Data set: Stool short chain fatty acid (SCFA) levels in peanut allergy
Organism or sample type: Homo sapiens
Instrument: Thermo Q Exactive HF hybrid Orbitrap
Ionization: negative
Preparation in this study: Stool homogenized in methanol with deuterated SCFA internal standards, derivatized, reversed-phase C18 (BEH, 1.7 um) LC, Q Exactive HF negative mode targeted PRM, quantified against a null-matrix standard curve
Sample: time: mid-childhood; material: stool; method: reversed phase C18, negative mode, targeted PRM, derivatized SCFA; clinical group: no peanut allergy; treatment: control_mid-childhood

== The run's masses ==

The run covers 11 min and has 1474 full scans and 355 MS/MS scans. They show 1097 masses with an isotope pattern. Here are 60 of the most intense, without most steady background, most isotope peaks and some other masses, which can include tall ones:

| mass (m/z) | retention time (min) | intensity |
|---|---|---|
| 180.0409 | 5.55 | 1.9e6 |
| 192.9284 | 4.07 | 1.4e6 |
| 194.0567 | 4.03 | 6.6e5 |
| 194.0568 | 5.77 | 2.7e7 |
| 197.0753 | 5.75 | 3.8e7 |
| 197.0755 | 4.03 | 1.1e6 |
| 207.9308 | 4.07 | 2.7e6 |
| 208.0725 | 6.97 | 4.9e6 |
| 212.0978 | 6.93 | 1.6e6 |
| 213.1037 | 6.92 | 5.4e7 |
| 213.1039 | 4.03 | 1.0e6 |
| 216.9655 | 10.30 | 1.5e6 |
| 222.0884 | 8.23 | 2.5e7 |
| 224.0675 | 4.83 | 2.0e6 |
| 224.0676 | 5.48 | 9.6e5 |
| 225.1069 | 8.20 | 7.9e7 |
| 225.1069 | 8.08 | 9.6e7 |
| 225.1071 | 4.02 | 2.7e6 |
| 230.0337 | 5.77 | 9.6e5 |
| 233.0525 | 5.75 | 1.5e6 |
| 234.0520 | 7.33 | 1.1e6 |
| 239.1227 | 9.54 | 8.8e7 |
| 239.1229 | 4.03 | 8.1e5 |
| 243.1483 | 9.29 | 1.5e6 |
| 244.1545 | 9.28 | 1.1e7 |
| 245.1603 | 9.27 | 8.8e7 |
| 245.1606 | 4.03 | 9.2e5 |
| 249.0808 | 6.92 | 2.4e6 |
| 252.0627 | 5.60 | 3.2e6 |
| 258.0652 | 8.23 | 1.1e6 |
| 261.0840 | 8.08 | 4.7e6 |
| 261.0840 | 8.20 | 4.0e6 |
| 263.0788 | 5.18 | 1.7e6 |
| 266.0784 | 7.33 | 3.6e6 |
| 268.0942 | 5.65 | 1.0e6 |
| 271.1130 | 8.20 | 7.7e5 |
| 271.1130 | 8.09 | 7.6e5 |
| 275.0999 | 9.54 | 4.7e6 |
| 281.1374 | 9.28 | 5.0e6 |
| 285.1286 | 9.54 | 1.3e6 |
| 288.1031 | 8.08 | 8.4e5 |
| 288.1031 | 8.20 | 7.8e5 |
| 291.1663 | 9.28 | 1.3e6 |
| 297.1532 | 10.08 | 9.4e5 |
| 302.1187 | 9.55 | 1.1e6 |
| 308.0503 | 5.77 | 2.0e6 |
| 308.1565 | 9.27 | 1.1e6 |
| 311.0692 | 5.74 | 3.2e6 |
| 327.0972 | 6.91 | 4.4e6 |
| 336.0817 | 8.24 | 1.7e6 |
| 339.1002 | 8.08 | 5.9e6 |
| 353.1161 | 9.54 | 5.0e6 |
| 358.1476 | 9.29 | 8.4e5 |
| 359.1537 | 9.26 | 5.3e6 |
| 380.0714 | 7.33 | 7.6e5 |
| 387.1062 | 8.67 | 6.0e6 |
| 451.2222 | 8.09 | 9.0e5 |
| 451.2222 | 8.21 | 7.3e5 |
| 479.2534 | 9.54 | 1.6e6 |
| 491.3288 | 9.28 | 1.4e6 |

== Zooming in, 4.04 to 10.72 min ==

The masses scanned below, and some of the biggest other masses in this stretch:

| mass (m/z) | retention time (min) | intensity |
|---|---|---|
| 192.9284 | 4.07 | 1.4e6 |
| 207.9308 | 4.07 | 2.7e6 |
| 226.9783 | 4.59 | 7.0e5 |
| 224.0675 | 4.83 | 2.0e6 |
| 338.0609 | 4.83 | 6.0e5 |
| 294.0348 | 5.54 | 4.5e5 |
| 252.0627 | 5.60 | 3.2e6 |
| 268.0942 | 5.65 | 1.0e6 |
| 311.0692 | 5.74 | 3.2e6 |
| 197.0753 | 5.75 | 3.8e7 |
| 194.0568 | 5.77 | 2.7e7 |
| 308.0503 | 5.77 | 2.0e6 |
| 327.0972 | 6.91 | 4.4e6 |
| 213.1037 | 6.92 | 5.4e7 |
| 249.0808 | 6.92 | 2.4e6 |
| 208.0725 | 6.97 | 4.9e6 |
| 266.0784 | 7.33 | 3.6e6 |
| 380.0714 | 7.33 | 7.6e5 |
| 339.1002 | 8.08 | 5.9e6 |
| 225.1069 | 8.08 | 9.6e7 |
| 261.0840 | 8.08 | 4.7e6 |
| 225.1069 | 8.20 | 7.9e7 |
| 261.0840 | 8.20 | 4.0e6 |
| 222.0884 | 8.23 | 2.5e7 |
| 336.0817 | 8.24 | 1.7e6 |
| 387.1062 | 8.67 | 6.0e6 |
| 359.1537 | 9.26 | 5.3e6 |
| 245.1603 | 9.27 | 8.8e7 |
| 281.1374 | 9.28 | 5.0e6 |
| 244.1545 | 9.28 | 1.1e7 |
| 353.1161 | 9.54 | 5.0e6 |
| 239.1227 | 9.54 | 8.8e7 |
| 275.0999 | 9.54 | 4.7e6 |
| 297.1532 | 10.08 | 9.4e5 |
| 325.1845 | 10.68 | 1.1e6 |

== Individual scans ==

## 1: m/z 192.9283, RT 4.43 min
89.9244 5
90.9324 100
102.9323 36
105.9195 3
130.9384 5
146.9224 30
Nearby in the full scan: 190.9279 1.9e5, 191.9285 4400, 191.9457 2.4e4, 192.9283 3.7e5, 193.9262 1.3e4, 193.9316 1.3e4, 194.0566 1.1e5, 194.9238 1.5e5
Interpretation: Likely inorganic or metal-containing ion.

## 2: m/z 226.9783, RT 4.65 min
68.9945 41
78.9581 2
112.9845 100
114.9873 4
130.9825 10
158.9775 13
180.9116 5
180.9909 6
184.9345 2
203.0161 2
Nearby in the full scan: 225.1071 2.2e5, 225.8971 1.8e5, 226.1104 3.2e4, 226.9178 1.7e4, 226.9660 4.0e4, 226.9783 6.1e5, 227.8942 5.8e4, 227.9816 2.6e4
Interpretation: Likely inorganic or metal-containing ion.

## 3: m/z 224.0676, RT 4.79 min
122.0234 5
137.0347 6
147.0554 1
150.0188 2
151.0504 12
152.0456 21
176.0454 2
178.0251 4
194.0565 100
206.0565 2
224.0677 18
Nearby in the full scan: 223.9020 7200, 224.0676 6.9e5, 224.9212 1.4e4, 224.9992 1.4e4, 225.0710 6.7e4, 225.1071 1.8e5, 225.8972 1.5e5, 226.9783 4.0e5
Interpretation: [M-H]- of C9H11N3O4; best candidate, uncertain: 3-hydroxy-N'-(4-nitrophenyl)propanehydrazide, O=C(CCO)NNc1ccc([N+](=O)[O-])cc1.
Peaks: 224.0677 C9H10N3O4- precursor | 194.0565 C8H8N3O3- (loss of CH2O) | 152.0456 C6H6N3O2- (loss of C3H4O2) | 151.0504 C7H7N2O2- (loss of C2H3NO2) | 137.0347 C6H5N2O2- (loss of C3H5NO2) | 122.0234 C6H4NO2- (loss of C3H6N2O2)
Candidates for C9H11N3O4 [M-H]-, with the chance of each: 3-hydroxy-N'-(4-nitrophenyl)propanehydrazide, O=C(CCO)NNc1ccc([N+](=O)[O-])cc1, p=66% | none of these, p=34%

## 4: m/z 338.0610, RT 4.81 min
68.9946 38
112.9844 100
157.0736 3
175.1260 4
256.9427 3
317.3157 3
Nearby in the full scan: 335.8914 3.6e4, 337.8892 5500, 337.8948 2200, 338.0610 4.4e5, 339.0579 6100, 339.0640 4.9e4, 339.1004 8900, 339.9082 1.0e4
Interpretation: Comes out with scan 3, and the two masses fit one molecule, C9H11N3O4, as [M-H]- there and [M+CF3COO]- here. The ion is then C11H11F3N3O6-.
Peaks: 112.9844 C2F3O2- | 68.9946 CF3-

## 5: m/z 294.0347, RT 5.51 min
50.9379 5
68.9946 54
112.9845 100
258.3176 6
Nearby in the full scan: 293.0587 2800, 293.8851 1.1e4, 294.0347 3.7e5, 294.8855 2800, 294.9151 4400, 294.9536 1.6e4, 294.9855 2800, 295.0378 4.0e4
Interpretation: Best ion formula, uncertain: C9H7F3N3O5-. Another ion of the same compound would help confirm this.
Peaks: 112.9845 C2F3O2- (loss of C7H7N3O3) | 68.9946 CF3-

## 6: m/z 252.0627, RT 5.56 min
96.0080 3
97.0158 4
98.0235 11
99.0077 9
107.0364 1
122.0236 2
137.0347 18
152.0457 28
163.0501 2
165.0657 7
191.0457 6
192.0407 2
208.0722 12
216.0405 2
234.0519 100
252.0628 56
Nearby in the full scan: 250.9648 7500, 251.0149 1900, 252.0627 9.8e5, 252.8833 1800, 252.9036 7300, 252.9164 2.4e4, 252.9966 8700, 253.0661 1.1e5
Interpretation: C10H10N3O5-; most likely C10H11N3O5 as [M-H]-. No structure assigned.
Peaks: 252.0628 C10H10N3O5- precursor | 234.0519 C10H8N3O4- (loss of H2O) | 208.0722 C9H10N3O3- (loss of CO2) | 191.0457 C9H7N2O3- (loss of CH3NO2) | 165.0657 C8H9N2O2- (loss of C2HNO3) | 152.0457 C6H6N3O2- (loss of C4H4O3) | 137.0347 C6H5N2O2- (loss of C4H5NO3) | 99.0077 C4H3O3- (loss of C6H7N3O2) | 98.0235 C4H4NO2- (loss of C6H6N2O3)
Candidates for C10H11N3O5 [M-H]-, with the chance of each: 4-[2-(4-nitrophenyl)hydrazinyl]-4-oxobutanoic acid, O=C(O)CCC(=O)NNc1ccc([N+](=O)[O-])cc1 (in silico), p=20% | O=C(O)CCC(=O)NNc1cccc([N+](=O)[O-])c1 (in silico), p=3% | none of these, p=77%

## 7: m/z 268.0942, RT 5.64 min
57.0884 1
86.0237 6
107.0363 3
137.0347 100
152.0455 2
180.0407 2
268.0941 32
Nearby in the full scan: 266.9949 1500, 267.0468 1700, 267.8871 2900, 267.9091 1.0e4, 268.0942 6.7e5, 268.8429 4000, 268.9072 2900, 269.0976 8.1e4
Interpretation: Ranked ion formulas (unconfirmed): C11H14N3O5-, score 0.13. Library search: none.

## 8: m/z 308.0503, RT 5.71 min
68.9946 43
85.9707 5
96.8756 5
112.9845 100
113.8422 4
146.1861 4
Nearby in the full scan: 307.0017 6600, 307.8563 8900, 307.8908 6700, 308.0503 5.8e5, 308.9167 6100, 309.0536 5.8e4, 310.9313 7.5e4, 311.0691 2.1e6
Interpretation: Likely inorganic or metal-containing ion.

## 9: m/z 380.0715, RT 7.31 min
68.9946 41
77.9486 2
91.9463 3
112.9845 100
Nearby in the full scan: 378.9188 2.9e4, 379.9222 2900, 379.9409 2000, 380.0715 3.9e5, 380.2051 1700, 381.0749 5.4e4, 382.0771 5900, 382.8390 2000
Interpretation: Likely inorganic or metal-containing ion.

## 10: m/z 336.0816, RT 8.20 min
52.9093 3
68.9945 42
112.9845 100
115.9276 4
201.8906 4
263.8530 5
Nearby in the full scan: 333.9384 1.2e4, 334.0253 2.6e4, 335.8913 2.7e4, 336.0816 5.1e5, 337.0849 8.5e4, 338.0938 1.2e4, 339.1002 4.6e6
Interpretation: C12H13F3N3O5-; most likely C10H13N3O3 as [M+CF3COO]-. No structure assigned. Another ion of the same compound would help confirm this.
Peaks: 112.9845 C2F3O2-

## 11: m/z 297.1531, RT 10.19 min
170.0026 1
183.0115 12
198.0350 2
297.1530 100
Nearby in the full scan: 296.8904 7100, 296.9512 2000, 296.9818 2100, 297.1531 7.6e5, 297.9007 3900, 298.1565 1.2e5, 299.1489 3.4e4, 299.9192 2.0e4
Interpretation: C16H25O3S-; most likely C16H26O3S as [M-H]-. No structure assigned.
Peaks: 297.1530 C16H25O3S- precursor | 198.0350 C9H10O3S-• | 183.0115 C8H7O3S- (loss of C8H18)
Candidates for C16H26O3S [M-H]-, with the chance of each: 4-decan-3-ylbenzenesulfonic acid, CCCCCCCC(CC)c1ccc(S(=O)(=O)O)cc1, p=19% | 4-decan-2-ylbenzenesulfonic acid, CCCCCCCCC(C)c1ccc(S(=O)(=O)O)cc1, p=7% | 4-decylbenzenesulfonic acid, CCCCCCCCCCc1ccc(S(=O)(=O)O)cc1, p=5% | 4-decan-5-ylbenzenesulfonic acid, CCCCCC(CCCC)c1ccc(S(=O)(=O)O)cc1, p=4% | C10-LAS, CCCCCCC(CCC)c1ccc(S(=O)(=O)O)cc1, p=4% | none of these, p=61%

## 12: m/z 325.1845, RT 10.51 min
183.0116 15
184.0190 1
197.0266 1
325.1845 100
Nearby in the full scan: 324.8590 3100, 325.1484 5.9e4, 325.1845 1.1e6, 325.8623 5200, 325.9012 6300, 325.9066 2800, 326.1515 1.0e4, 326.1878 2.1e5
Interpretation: C18H29O3S-; most likely C18H30O3S as [M-H]-. No structure assigned.
Peaks: 325.1845 C18H29O3S- precursor | 183.0116 C8H7O3S- (loss of C10H22)
Candidates for C18H30O3S [M-H]-, with the chance of each: 4-dodecan-3-ylbenzenesulfonic acid, CCCCCCCCCC(CC)c1ccc(S(=O)(=O)O)cc1, p=17% | 4-dodecan-6-ylbenzenesulfonic acid, CCCCCCC(CCCCC)c1ccc(S(=O)(=O)O)cc1, p=12% | 4-dodecan-2-ylbenzenesulfonic acid, CCCCCCCCCCC(C)c1ccc(S(=O)(=O)O)cc1, p=6% | Dodecylbenzenesulfonic acid, CCCCCCCCCCCCc1ccc(S(=O)(=O)O)cc1, p=5% | none of these, p=60%

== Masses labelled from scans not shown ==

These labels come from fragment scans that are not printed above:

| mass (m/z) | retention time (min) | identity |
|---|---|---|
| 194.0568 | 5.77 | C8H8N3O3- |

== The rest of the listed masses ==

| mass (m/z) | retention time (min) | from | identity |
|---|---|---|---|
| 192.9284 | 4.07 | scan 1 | probably an inorganic or metal-containing ion |
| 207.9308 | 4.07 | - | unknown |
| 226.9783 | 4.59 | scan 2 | probably an inorganic or metal-containing ion |
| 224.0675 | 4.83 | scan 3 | tentatively 3-hydroxy-N'-(4-nitrophenyl)propanehydrazide, C9H11N3O4 [M-H]- |
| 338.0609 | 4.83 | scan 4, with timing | probably [M+CF3COO]- of the molecule that gives 224.0675 (tentatively 3-hydroxy-N'-(4-nitrophenyl)propanehydrazide) |
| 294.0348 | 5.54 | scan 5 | tentatively C9H7F3N3O5- |
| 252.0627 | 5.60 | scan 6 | probably C10H11N3O5 [M-H]- |
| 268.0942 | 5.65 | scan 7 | unknown |
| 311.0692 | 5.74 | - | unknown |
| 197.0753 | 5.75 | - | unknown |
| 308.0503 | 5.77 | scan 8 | probably an inorganic or metal-containing ion |
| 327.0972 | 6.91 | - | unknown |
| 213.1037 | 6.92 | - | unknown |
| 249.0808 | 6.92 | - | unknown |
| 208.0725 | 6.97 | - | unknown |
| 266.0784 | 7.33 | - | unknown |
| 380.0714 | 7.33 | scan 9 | probably an inorganic or metal-containing ion |
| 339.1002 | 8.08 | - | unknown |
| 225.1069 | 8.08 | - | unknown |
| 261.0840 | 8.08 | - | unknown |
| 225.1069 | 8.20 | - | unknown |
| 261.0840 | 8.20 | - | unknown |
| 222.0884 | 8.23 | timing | probably [M-H]- of the molecule that gives 336.0817 (C10H13N3O3) |
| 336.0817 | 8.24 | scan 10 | probably C10H13N3O3 [M+CF3COO]- |
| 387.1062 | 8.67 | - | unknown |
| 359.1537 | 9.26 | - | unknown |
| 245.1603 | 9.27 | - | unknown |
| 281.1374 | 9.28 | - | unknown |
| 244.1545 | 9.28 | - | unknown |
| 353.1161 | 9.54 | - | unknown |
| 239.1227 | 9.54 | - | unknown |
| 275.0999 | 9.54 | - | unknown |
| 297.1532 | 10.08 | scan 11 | probably C16H26O3S [M-H]- |
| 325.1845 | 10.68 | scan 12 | probably C18H30O3S [M-H]- |

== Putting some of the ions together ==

- At 4.83 min, 2 masses probably come from one molecule, tentatively 3-hydroxy-N'-(4-nitrophenyl)propanehydrazide (C9H11N3O4): 224.0675 [M-H]- and 338.0609 [M+CF3COO]-.
- At 8.24 min, 2 masses probably come from one molecule, C10H13N3O3: 336.0817 [M+CF3COO]- and 222.0884 [M-H]-.